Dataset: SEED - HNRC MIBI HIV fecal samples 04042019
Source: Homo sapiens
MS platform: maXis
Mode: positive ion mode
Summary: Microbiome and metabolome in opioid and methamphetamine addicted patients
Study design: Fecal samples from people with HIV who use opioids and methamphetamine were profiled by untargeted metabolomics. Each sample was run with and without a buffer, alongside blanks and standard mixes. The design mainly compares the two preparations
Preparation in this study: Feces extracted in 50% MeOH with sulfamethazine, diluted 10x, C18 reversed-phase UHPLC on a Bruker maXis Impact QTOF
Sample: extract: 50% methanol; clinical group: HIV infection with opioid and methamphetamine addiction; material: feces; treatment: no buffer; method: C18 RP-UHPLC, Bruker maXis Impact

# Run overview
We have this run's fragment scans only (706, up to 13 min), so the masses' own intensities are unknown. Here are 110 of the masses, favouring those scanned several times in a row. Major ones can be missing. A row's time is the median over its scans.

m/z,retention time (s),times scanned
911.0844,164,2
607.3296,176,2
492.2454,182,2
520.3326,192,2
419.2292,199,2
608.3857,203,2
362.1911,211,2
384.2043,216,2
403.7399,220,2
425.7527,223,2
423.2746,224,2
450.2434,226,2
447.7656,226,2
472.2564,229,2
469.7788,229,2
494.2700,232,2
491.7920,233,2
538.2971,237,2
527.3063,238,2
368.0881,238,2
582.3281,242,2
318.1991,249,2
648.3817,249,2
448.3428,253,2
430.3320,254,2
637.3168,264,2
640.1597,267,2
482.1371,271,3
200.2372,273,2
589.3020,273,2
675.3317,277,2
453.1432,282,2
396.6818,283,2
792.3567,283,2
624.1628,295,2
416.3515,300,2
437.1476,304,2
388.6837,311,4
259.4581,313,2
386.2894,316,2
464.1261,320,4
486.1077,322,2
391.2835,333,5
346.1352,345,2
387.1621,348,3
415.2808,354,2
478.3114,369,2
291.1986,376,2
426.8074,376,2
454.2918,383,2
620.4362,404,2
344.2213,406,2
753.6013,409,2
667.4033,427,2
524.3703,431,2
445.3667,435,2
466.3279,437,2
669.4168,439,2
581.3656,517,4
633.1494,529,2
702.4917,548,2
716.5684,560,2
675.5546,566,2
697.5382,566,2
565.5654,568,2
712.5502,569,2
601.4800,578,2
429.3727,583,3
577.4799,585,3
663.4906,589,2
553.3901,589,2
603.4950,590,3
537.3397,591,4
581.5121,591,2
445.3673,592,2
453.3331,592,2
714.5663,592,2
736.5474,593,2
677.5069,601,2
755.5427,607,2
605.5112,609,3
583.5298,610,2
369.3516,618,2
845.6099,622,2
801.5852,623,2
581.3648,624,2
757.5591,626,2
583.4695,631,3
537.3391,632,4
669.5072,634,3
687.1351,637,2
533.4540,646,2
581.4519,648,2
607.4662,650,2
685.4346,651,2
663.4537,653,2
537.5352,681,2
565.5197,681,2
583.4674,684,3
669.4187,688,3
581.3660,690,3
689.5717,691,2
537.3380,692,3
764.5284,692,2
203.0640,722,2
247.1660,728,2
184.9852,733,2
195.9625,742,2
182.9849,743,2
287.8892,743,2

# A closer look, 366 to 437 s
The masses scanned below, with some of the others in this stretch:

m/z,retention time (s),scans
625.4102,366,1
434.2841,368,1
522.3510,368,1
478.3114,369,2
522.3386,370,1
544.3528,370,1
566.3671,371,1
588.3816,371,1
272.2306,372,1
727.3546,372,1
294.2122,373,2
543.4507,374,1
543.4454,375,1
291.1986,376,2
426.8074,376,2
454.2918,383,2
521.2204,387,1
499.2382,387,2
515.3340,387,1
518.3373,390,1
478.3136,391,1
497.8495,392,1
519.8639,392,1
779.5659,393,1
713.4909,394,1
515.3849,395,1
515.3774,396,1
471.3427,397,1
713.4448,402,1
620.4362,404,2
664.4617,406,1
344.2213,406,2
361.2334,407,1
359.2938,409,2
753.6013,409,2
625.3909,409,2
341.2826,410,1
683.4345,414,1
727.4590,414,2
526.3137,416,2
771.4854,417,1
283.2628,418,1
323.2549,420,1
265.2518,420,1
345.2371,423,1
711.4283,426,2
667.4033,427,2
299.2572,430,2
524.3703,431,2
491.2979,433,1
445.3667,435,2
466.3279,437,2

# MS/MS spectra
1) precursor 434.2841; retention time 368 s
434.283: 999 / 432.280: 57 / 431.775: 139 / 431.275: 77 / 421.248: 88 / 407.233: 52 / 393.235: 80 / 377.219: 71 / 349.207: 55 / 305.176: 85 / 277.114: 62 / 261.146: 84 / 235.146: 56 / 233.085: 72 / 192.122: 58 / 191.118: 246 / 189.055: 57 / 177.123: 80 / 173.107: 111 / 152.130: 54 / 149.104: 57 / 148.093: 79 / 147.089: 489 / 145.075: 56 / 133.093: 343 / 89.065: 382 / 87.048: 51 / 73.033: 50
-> Fragments with one fitting formula: 173.107 C11H13N2+, 145.075 C9H9N2+. No formula scored well. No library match.

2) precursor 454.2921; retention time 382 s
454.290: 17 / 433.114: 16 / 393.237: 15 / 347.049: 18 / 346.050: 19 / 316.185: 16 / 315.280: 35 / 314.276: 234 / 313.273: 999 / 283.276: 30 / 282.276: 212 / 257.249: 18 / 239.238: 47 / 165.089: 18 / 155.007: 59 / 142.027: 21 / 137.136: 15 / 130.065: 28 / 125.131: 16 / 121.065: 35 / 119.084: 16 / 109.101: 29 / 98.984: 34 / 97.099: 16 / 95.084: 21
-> Fragments are those of a lysophosphatidylethanolamine. Mass fits LPE 16:0, C21H44NO7P, as [M+H]+. Branching and the place of the chain on the backbone are not determined.
Fragment ions:
- 313.273 C19H37O3+ (C2H8NO4P lost)
- 454.290 C21H45NO7P+ precursor

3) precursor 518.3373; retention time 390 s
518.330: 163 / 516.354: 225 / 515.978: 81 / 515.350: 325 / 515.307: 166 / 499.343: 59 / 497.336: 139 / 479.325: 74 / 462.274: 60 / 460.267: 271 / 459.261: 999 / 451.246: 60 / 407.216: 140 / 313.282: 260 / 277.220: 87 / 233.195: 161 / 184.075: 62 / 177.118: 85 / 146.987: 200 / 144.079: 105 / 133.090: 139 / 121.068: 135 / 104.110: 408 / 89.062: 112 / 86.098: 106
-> Mass differences fit C3H9N to 459.261. Fragments with one fitting formula: 144.079 C10H10N+. No formula scored well. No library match.

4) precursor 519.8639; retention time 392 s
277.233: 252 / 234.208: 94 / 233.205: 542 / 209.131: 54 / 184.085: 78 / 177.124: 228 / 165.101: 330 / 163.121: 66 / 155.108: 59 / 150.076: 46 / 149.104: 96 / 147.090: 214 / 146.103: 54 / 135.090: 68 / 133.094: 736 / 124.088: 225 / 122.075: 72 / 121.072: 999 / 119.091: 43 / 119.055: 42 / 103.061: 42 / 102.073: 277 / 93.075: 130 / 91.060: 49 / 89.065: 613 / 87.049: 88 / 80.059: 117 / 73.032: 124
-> Fragments with one fitting formula: 163.121 C10H15N2+, 135.090 C8H11N2+. No formula scored well. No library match.

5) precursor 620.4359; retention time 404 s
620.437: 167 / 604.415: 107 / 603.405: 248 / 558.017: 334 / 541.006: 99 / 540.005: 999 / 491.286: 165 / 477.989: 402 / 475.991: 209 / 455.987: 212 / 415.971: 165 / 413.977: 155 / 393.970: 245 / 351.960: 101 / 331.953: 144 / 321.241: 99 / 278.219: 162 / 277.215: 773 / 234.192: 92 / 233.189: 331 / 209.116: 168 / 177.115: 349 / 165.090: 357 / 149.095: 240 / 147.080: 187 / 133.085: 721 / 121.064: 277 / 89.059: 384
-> The ion is C32H62NO10+. (p = 1.00). Class: Benzene and substituted derivatives.
Fragment ions:
- 89.059 C4H9O2+
- 121.064 C8H9O+
- 133.085 C6H13O3+
- 147.080 C10H11O+
- 149.095 C10H13O+
- 165.090 C10H13O2+
- 177.115 C11H15NO+•
- 209.116 C12H17O3+
- 233.189 C16H25O+
- 277.215 C18H29O2+
- 321.241 C20H33O3+
- 603.405 C32H59O10+ (NH3 lost)
- 620.437 C32H62NO10+ precursor

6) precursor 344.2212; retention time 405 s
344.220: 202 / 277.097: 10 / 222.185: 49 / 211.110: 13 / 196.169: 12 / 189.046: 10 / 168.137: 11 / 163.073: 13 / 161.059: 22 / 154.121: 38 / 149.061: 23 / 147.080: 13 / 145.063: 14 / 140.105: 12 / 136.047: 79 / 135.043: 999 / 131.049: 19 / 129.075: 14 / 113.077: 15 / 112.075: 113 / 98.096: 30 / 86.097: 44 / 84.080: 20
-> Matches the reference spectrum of Piperolein B. Formula C21H29NO3, ion [M+H]+, structure c1(C=CCCCCCCC(=O)N2CCCCC2)ccc2c(c1)OCO2. Belongs to Organoheterocyclic compounds / Benzodioxoles.
Fragment ions:
- 84.080 C5H10N+ tetrahydropyridinium (piperidine type)
- 86.097 C5H12N+
- 98.096 C6H12N+
- 112.075 C6H10NO+
- 131.049 C9H7O+
- 135.043 C8H7O2+
- 154.121 C9H16NO+ (C12H14O2 lost)
- 222.185 C14H24NO+ (C7H6O2 lost)
- 344.220 C21H30NO3+ precursor

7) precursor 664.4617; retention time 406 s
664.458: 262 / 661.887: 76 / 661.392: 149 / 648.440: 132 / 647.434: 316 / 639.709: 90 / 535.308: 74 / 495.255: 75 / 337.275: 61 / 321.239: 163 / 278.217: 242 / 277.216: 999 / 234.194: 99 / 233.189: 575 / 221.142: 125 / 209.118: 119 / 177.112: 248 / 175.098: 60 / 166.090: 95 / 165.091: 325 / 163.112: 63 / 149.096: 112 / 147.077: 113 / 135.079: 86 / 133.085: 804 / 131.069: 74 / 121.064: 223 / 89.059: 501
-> Ion C34H66NO11+, likely [M+NH4]+ of C34H62O11; structure open. (p = 0.92).
Fragment ions:
- 89.059 C4H9O2+
- 121.064 C8H9O+
- 133.085 C6H13O3+
- 135.079 C9H11O+
- 149.096 C10H13O+
- 163.112 C11H15O+
- 177.112 C8H17O4+
- 209.118 C15H15N+•
- 233.189 C16H25O+
- 277.216 C18H29O2+
- 321.239 C20H33O3+
- 535.308 C26H47O11+ (C8H19N lost)
- 647.434 C34H63O11+ (NH3 lost)
- 664.458 C34H66NO11+ precursor
Chance of each structure for C34H62O11 [M+NH4]+:
- 47% Oxtoxynol-10, CC(C)(C)CC(C)(C)c1ccc(OCCOCCOCCOCCOCCOCCOCCOCCOCCOCCO)cc1
- 9% CCCCCCCCc1ccc(OCCOCCOCCOCCOCCOCCOCCOCCOCCOCCO)cc1
- 3% CCCCCC(C)(C)c1ccc(OCCOCCOCCOCCOCCOCCOCCOCCOCCOCCO)cc1
- 41% other

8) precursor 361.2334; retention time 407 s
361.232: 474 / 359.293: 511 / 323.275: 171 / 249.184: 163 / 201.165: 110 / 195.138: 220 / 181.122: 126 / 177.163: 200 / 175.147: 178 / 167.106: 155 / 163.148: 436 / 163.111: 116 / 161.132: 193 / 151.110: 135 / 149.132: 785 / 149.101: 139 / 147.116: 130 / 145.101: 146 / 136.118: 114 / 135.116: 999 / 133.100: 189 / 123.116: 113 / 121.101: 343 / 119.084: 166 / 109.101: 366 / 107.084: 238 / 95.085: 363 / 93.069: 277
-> Ion C20H34NaO4+, likely [M+Na]+ of C20H34O4; structure open. (p = 0.82).
Fragment ions:
- 93.069 C7H9+
- 95.085 C7H11+
- 107.084 C8H11+
- 109.101 C8H13+
- 121.101 C9H13+
- 123.116 C9H15+
- 133.100 C10H13+
- 135.116 C10H15+
- 145.101 C11H13+
- 147.116 C11H15+
- 149.132 C11H17+
- 151.110 C10H15O+
- 161.132 C12H17+
- 163.111 C11H15O+ (C9H19NaO3 lost)
- 163.148 C12H19+ (C8H15NaO4 lost)
- 167.106 C10H15O2+ (C10H19NaO2 lost)
- 175.147 C13H19+ (C7H15NaO4 lost)
- 177.163 C13H21+ (C7H13NaO4 lost)
- 181.122 C11H17O2+ (C9H17NaO2 lost)
- 195.138 C12H19O2+ (C8H15NaO2 lost)
- 249.184 C16H25O2+ (C4H9NaO2 lost)
- 361.232 C20H34NaO4+ precursor
Chance of each structure for C20H34O4 [M+Na]+:
- 13% aphidicolin, CC1(CO)C(O)CCC2(C)C1CCC1CC3CC12CCC3(O)CO
- 6% Kirenol, CC1(C(O)CO)C=C2CCC3C(C)(CO)CC(O)CC3(C)C2CC1
- 81% other

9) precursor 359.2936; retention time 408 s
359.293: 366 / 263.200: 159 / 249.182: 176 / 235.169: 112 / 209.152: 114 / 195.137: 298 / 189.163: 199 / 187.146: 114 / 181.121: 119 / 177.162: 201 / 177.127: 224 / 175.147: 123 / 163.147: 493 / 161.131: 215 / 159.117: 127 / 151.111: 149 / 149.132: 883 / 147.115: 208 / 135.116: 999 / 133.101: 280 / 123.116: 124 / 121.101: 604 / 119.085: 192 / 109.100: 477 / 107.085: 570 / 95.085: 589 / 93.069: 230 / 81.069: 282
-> The ion is C24H39O2+. (p = 1.00). Class: Steroids and steroid derivatives.
Fragment ions:
- 81.069 C6H9+
- 93.069 C7H9+
- 95.085 C7H11+
- 107.085 C8H11+
- 109.100 C8H13+
- 119.085 C9H11+
- 121.101 C9H13+
- 123.116 C9H15+
- 133.101 C10H13+
- 135.116 C10H15+
- 147.115 C11H15+
- 149.132 C11H17+
- 151.111 C10H15O+
- 159.117 C12H15+
- 161.131 C12H17+ (C12H22O2 lost)
- 163.147 C12H19+ (C12H20O2 lost)
- 175.147 C13H19+ (C11H20O2 lost)
- 177.127 C12H17O+ (C12H22O lost)
- 177.162 C13H21+ (C11H18O2 lost)
- 181.121 C11H17O2+ (C13H22 lost)
- 187.146 C14H19+ (C10H20O2 lost)
- 189.163 C14H21+ (C10H18O2 lost)
- 195.137 C12H19O2+ (C12H20 lost)
- 209.152 C13H21O2+ (C11H18 lost)
- 235.169 C15H23O2+ (C9H16 lost)
- 263.200 C17H27O2+ (C7H12 lost)
- 359.293 C24H39O2+ precursor

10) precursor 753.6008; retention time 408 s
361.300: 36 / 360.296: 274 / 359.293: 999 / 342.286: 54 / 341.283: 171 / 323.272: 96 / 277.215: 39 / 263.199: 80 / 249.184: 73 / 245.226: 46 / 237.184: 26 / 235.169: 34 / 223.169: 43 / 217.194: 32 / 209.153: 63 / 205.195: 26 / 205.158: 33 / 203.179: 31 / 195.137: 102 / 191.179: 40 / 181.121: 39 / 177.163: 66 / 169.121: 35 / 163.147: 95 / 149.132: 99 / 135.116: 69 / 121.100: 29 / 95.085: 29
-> The ion is C48H81O6+. (p = 1.00). Class: Steroids and steroid derivatives.
Fragment ions:
- 135.116 C10H15+
- 149.132 C11H17+
- 163.147 C12H19+
- 177.163 C13H21+
- 195.137 C12H19O2+
- 209.153 C13H21O2+
- 223.169 C14H23O2+
- 245.226 C18H29+
- 249.184 C16H25O2+
- 263.199 C17H27O2+
- 323.272 C24H35+
- 341.283 C24H37O+
- 359.293 C24H39O2+

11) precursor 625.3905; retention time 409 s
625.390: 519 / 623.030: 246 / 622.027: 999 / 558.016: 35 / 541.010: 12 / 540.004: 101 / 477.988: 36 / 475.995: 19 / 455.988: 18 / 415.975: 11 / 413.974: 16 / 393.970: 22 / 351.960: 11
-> The ion is C32H58NaO10+. Another ion of the same compound would help confirm this. Much of the strong signal is not assigned to this ion.

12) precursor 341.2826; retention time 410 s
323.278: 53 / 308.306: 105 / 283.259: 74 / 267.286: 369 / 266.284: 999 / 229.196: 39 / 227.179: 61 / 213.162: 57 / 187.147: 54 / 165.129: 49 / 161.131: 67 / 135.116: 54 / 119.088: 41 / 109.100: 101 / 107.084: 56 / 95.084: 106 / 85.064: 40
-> The ion is C24H37O+. A better scan would help confirm this. Much of the strong signal is not assigned to this ion.

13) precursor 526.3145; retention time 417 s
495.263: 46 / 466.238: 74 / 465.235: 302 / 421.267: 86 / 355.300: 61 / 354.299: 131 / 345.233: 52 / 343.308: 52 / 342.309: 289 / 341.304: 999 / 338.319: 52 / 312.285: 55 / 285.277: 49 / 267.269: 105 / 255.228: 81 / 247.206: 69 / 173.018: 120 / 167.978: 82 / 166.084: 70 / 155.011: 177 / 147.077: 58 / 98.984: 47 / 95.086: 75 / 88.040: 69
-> A weak lead: LPS 18:0, C24H48NO9P, [M+H]+. (p = 0.61).
Fragment ions:
- 88.040 C3H6NO2+
- 95.086 C7H11+
- 98.984 H4O4P+
- 155.011 C3H8O5P+
- 285.277 C18H37O2+
- 341.304 C21H41O3+ (C3H8NO6P lost)
- 354.299 C21H40NO3+ (C3H9O6P lost)

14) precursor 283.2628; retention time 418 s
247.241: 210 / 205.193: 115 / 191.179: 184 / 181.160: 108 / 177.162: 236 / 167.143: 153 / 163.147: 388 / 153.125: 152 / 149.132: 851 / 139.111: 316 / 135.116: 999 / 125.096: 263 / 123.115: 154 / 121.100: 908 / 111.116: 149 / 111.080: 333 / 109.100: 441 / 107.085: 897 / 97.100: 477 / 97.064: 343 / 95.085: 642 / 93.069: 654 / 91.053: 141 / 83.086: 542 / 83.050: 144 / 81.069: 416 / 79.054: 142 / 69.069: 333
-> The ion is C18H35O2+. (p = 1.00). Class: Fatty Acyls.
Fragment ions:
- 69.069 C5H9+
- 79.054 C6H7+
- 81.069 C6H9+
- 83.050 C5H7O+
- 83.086 C6H11+
- 91.053 C7H7+
- 93.069 C7H9+
- 95.085 C7H11+ (C11H24O2 lost)
- 97.064 C6H9O+ (C12H26O lost)
- 97.100 C7H13+ (C11H22O2 lost)
- 107.085 C8H11+
- 109.100 C8H13+ (C10H22O2 lost)
- 111.080 C7H11O+ (C11H24O lost)
- 111.116 C8H15+ (C10H20O2 lost)
- 121.100 C9H13+
- 125.096 C8H13O+ (C10H22O lost)
- 135.116 C10H15+
- 139.111 C9H15O+ (C9H20O lost)
- 149.132 C11H17+
- 167.143 C11H19O+ (C7H16O lost)
- 205.193 C15H25+
- 247.241 C18H31+ (2 H2O lost)

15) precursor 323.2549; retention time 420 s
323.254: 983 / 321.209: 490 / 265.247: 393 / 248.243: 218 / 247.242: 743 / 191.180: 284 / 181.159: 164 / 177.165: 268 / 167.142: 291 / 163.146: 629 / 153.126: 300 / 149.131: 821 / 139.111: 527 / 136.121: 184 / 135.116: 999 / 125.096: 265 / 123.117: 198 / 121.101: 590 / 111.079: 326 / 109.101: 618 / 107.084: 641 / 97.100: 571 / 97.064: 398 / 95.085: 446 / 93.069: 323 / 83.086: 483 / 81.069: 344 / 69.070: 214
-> Best ion formula, uncertain: C18H36NaO3+. (p = 0.75).
Fragment ions:
- 69.070 C5H9+
- 81.069 C6H9+
- 93.069 C7H9+
- 95.085 C7H11+
- 97.064 C6H9O+
- 97.100 C7H13+
- 109.101 C8H13+
- 111.079 C7H11O+
- 121.101 C9H13+
- 123.117 C9H15+
- 125.096 C8H13O+
- 135.116 C10H15+
- 139.111 C9H15O+
- 149.131 C11H17+
- 153.126 C10H17O+
- 167.142 C11H19O+
- 247.242 C18H31+
- 265.247 C16H34NaO+ (C2H2O2 lost)
- 323.254 C18H36NaO3+ precursor
Chance of each structure for C18H36O3 [M+Na]+:
- 24% 18-hydroxyoctadecanoic acid, O=C(O)CCCCCCCCCCCCCCCCCO
- 11% 10(S)-Hydroxyoctadecanoic acid, CCCCCCCCC(O)CCCCCCCCC(=O)O
- 4% 9-hydroxy-octadecanoate, CCCCCCCCCC(O)CCCCCCCC(=O)O
- 4% 11-Hydroxystearic acid, CCCCCCCC(O)CCCCCCCCCC(=O)O
- 57% other

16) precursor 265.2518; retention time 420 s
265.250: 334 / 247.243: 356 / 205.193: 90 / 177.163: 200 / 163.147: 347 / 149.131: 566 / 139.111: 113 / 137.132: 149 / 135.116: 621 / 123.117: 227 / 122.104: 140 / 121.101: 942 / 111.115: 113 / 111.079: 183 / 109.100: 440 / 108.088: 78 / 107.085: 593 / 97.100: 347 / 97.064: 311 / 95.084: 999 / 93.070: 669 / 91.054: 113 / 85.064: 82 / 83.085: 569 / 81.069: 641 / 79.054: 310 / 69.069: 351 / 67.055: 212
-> The ion is C18H33O+. (p = 1.00).
Fragment ions:
- 67.055 C5H7+ (C13H26O lost)
- 69.069 C5H9+ (C13H24O lost)
- 79.054 C6H7+ (C12H26O lost)
- 81.069 C6H9+ (C12H24O lost)
- 83.085 C6H11+ (C12H22O lost)
- 85.064 C5H9O+ (C13H24 lost)
- 91.054 C7H7+
- 93.070 C7H9+ (C11H24O lost)
- 95.084 C7H11+ (C11H22O lost)
- 97.064 C6H9O+ (C12H24 lost)
- 97.100 C7H13+ (C11H20O lost)
- 107.085 C8H11+ (C10H22O lost)
- 109.100 C8H13+ (C10H20O lost)
- 111.079 C7H11O+ (C11H22 lost)
- 121.101 C9H13+ (C9H20O lost)
- 123.117 C9H15+ (C9H18O lost)
- 135.116 C10H15+ (C8H18O lost)
- 137.132 C10H17+ (C8H16O lost)
- 139.111 C9H15O+ (C9H18 lost)
- 149.131 C11H17+ (C7H16O lost)
- 163.147 C12H19+ (C6H14O lost)
- 177.163 C13H21+ (C5H12O lost)
- 205.193 C15H25+ (C3H8O lost)
- 265.250 C18H33O+ precursor

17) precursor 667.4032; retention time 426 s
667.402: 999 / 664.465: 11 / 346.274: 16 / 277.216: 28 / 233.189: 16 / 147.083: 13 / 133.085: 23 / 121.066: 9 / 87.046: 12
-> [M+Na]+ of C34H60O11; a weak lead is CCCCCCCCc1ccc(OCCOCCOCCOCCOCCOCCOCCOCCOCCOC(C)=O)cc1 or something close to it. Another ion of the same compound would help confirm this. (p = 0.51).
Fragment ions:
- 133.085 C6H13O3+
- 233.189 C16H25O+
- 277.216 C18H29O2+
- 667.402 C34H60NaO11+ precursor

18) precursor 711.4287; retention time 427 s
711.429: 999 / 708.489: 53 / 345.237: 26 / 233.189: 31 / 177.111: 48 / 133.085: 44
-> Best ion formula, uncertain: C36H64NaO12+. Another ion of the same compound would help confirm this. (p = 0.62).
Fragment ions:
- 133.085 C6H13O3+
- 177.111 C8H17O4+
- 233.189 C16H25O+
- 345.237 C20H34NaO3+
- 711.429 C36H64NaO12+ precursor

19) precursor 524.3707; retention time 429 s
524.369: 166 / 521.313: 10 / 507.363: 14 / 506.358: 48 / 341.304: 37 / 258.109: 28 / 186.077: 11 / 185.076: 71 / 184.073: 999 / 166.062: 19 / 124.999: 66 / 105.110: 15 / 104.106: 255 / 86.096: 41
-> LPC 18:0, C26H54NO7P, [M+H]+; lysophosphatidylcholine by its class-specific fragments.
Fragment ions:
- 86.096 C5H12N+
- 104.106 C5H14NO+
- 124.999 C2H6O4P+
- 184.073 C5H15NO4P+
- 506.358 C26H53NO6P+ (H2O lost)
- 524.369 C26H55NO7P+ precursor

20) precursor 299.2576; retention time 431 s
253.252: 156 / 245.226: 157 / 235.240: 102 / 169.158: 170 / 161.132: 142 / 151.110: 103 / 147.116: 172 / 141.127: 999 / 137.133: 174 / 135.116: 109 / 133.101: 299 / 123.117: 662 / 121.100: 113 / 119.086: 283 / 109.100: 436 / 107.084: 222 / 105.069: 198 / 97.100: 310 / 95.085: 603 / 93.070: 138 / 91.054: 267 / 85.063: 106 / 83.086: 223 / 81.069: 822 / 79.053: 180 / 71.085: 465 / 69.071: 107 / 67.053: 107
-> [M+H]+ of C18H34O3; best candidate, uncertain: 10-Oxooctadecanoic acid, CCCCCCCCC(=O)CCCCCCCCC(=O)O. (p = 0.65). Class: Fatty Acyls.
Fragment ions:
- 67.053 C5H7+
- 71.085 C5H11+
- 79.053 C6H7+
- 81.069 C6H9+
- 83.086 C6H11+
- 91.054 C7H7+
- 93.070 C7H9+
- 95.085 C7H11+
- 97.100 C7H13+
- 105.069 C8H9+
- 107.084 C8H11+
- 109.100 C8H13+ (C10H22O3 lost)
- 119.086 C9H11+
- 121.100 C9H13+
- 123.117 C9H15+ (C9H20O3 lost)
- 133.101 C10H13+
- 135.116 C10H15+
- 137.133 C10H17+ (C8H18O3 lost)
- 141.127 C9H17O+ (C9H18O2 lost)
- 147.116 C11H15+
- 151.110 C10H15O+
- 161.132 C12H17+
- 169.158 C11H21O+ (C7H14O2 lost)
- 235.240 C17H31+ (CH2O2 + H2O lost)
- 245.226 C18H29+ (3 H2O lost)
- 253.252 C17H33O+ (CH2O2 lost)
Chance of each structure for C18H34O3 [M+H]+:
- 65% 10-Oxooctadecanoic acid, CCCCCCCCC(=O)CCCCCCCCC(=O)O
- 35% other

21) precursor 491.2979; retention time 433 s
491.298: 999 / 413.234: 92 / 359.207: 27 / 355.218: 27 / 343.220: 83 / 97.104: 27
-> Best ion formula, uncertain: C26H44NaO7+. A better scan would help confirm this.

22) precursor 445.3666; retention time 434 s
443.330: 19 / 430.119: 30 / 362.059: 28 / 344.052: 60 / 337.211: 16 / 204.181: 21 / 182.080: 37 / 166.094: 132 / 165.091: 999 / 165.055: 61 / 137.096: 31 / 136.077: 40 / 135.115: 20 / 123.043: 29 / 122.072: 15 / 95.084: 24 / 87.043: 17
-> Ion C29H49O3+, likely [M+H]+ of C29H48O3; structure open. (p = 0.79). Class: Prenol lipids. A better scan would help confirm this.
Fragment ions:
- 165.055 C9H9O3+
- 165.091 C10H13O2+
Chance of each structure for C29H48O3 [M+H]+:
- 7% Cc1c(C)c2c(c(C)c1O)CCC(C)(CCCC(C)CCCC(C)CCCC(C)C=O)O2 (in silico)
- 4% Cc1c(C)c2c(c(C)c1O)CC(=O)C(C)(CCCC(C)CCCC(C)CCCC(C)C)O2
- 3% Cc1c(C)c2c(c(C)c1O)CCC(C)(CCCC(C)CCCC(C)CCCC1(C)CO1)O2 (in silico)
- 86% other

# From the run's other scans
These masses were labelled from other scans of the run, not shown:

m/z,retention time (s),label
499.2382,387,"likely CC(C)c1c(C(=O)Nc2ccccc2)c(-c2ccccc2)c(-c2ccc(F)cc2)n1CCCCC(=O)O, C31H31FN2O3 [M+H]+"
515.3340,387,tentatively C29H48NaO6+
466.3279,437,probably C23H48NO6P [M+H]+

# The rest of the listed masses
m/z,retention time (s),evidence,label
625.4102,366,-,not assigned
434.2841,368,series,"likely an ethoxylated polymer, in a series 44.026 Da apart in neutral mass"
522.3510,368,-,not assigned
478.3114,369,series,"likely an ethoxylated polymer, in a series 44.026 Da apart in neutral mass"
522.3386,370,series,"likely an ethoxylated polymer, in a series 44.026 Da apart in neutral mass"
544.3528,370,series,"likely an ethoxylated polymer, in a series 44.026 Da apart in neutral mass"
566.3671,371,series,"likely an ethoxylated polymer, in a series 44.026 Da apart in neutral mass"
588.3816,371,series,"likely an ethoxylated polymer, in a series 44.026 Da apart in neutral mass"
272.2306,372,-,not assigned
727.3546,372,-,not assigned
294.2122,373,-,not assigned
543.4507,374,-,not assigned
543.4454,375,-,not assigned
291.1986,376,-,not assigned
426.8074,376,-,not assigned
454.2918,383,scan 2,"LPE 16:0, C21H44NO7P [M+H]+"
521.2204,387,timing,probably [M+Na]+ of the molecule that gives 499.2382 (C31H31FN2O3)
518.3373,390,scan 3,not assigned
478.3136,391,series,"likely an ethoxylated polymer, in a series 44.026 Da apart in neutral mass"
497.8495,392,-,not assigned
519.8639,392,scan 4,not assigned
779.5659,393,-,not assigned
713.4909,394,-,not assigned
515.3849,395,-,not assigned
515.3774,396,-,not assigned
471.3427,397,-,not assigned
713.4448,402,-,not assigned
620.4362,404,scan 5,C32H62NO10+
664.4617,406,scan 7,probably C34H62O11 [M+NH4]+
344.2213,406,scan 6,"putatively Piperolein B, C21H29NO3 [M+H]+"
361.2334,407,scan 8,probably C20H34O4 [M+Na]+
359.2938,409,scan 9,C24H39O2+
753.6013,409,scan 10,C48H81O6+
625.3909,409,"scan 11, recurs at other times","probably C32H58NaO10+ (the spectrum may be mixed) (perhaps background, or a peak's tail)"
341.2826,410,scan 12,probably C24H37O+ (the spectrum may be mixed)
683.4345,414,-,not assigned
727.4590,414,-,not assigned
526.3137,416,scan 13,"tentatively LPS 18:0, C24H48NO9P [M+H]+"
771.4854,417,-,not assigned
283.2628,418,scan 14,C18H35O2+
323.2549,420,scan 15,tentatively C18H36NaO3+
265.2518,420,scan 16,C18H33O+
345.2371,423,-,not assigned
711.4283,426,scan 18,tentatively C36H64NaO12+
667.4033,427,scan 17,"tentatively CCCCCCCCc1ccc(OCCOCCOCCOCCOCCOCCOCCOCCOCCOC(C)=O)cc1 or an isomer, C34H60O11 [M+Na]+, usually a lab contaminant"
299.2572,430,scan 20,"tentatively 10-Oxooctadecanoic acid, C18H34O3 [M+H]+"
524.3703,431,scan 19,"LPC 18:0, C26H54NO7P [M+H]+"
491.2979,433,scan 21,tentatively C26H44NaO7+
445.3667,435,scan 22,probably C29H48O3 [M+H]+

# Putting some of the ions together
- At 387 s, 2 masses probably come from one molecule, likely CC(C)c1c(C(=O)Nc2ccccc2)c(-c2ccccc2)c(-c2ccc(F)cc2)n1CCCCC(=O)O (C31H31FN2O3): 499.2382 [M+H]+ and 521.2204 [M+Na]+.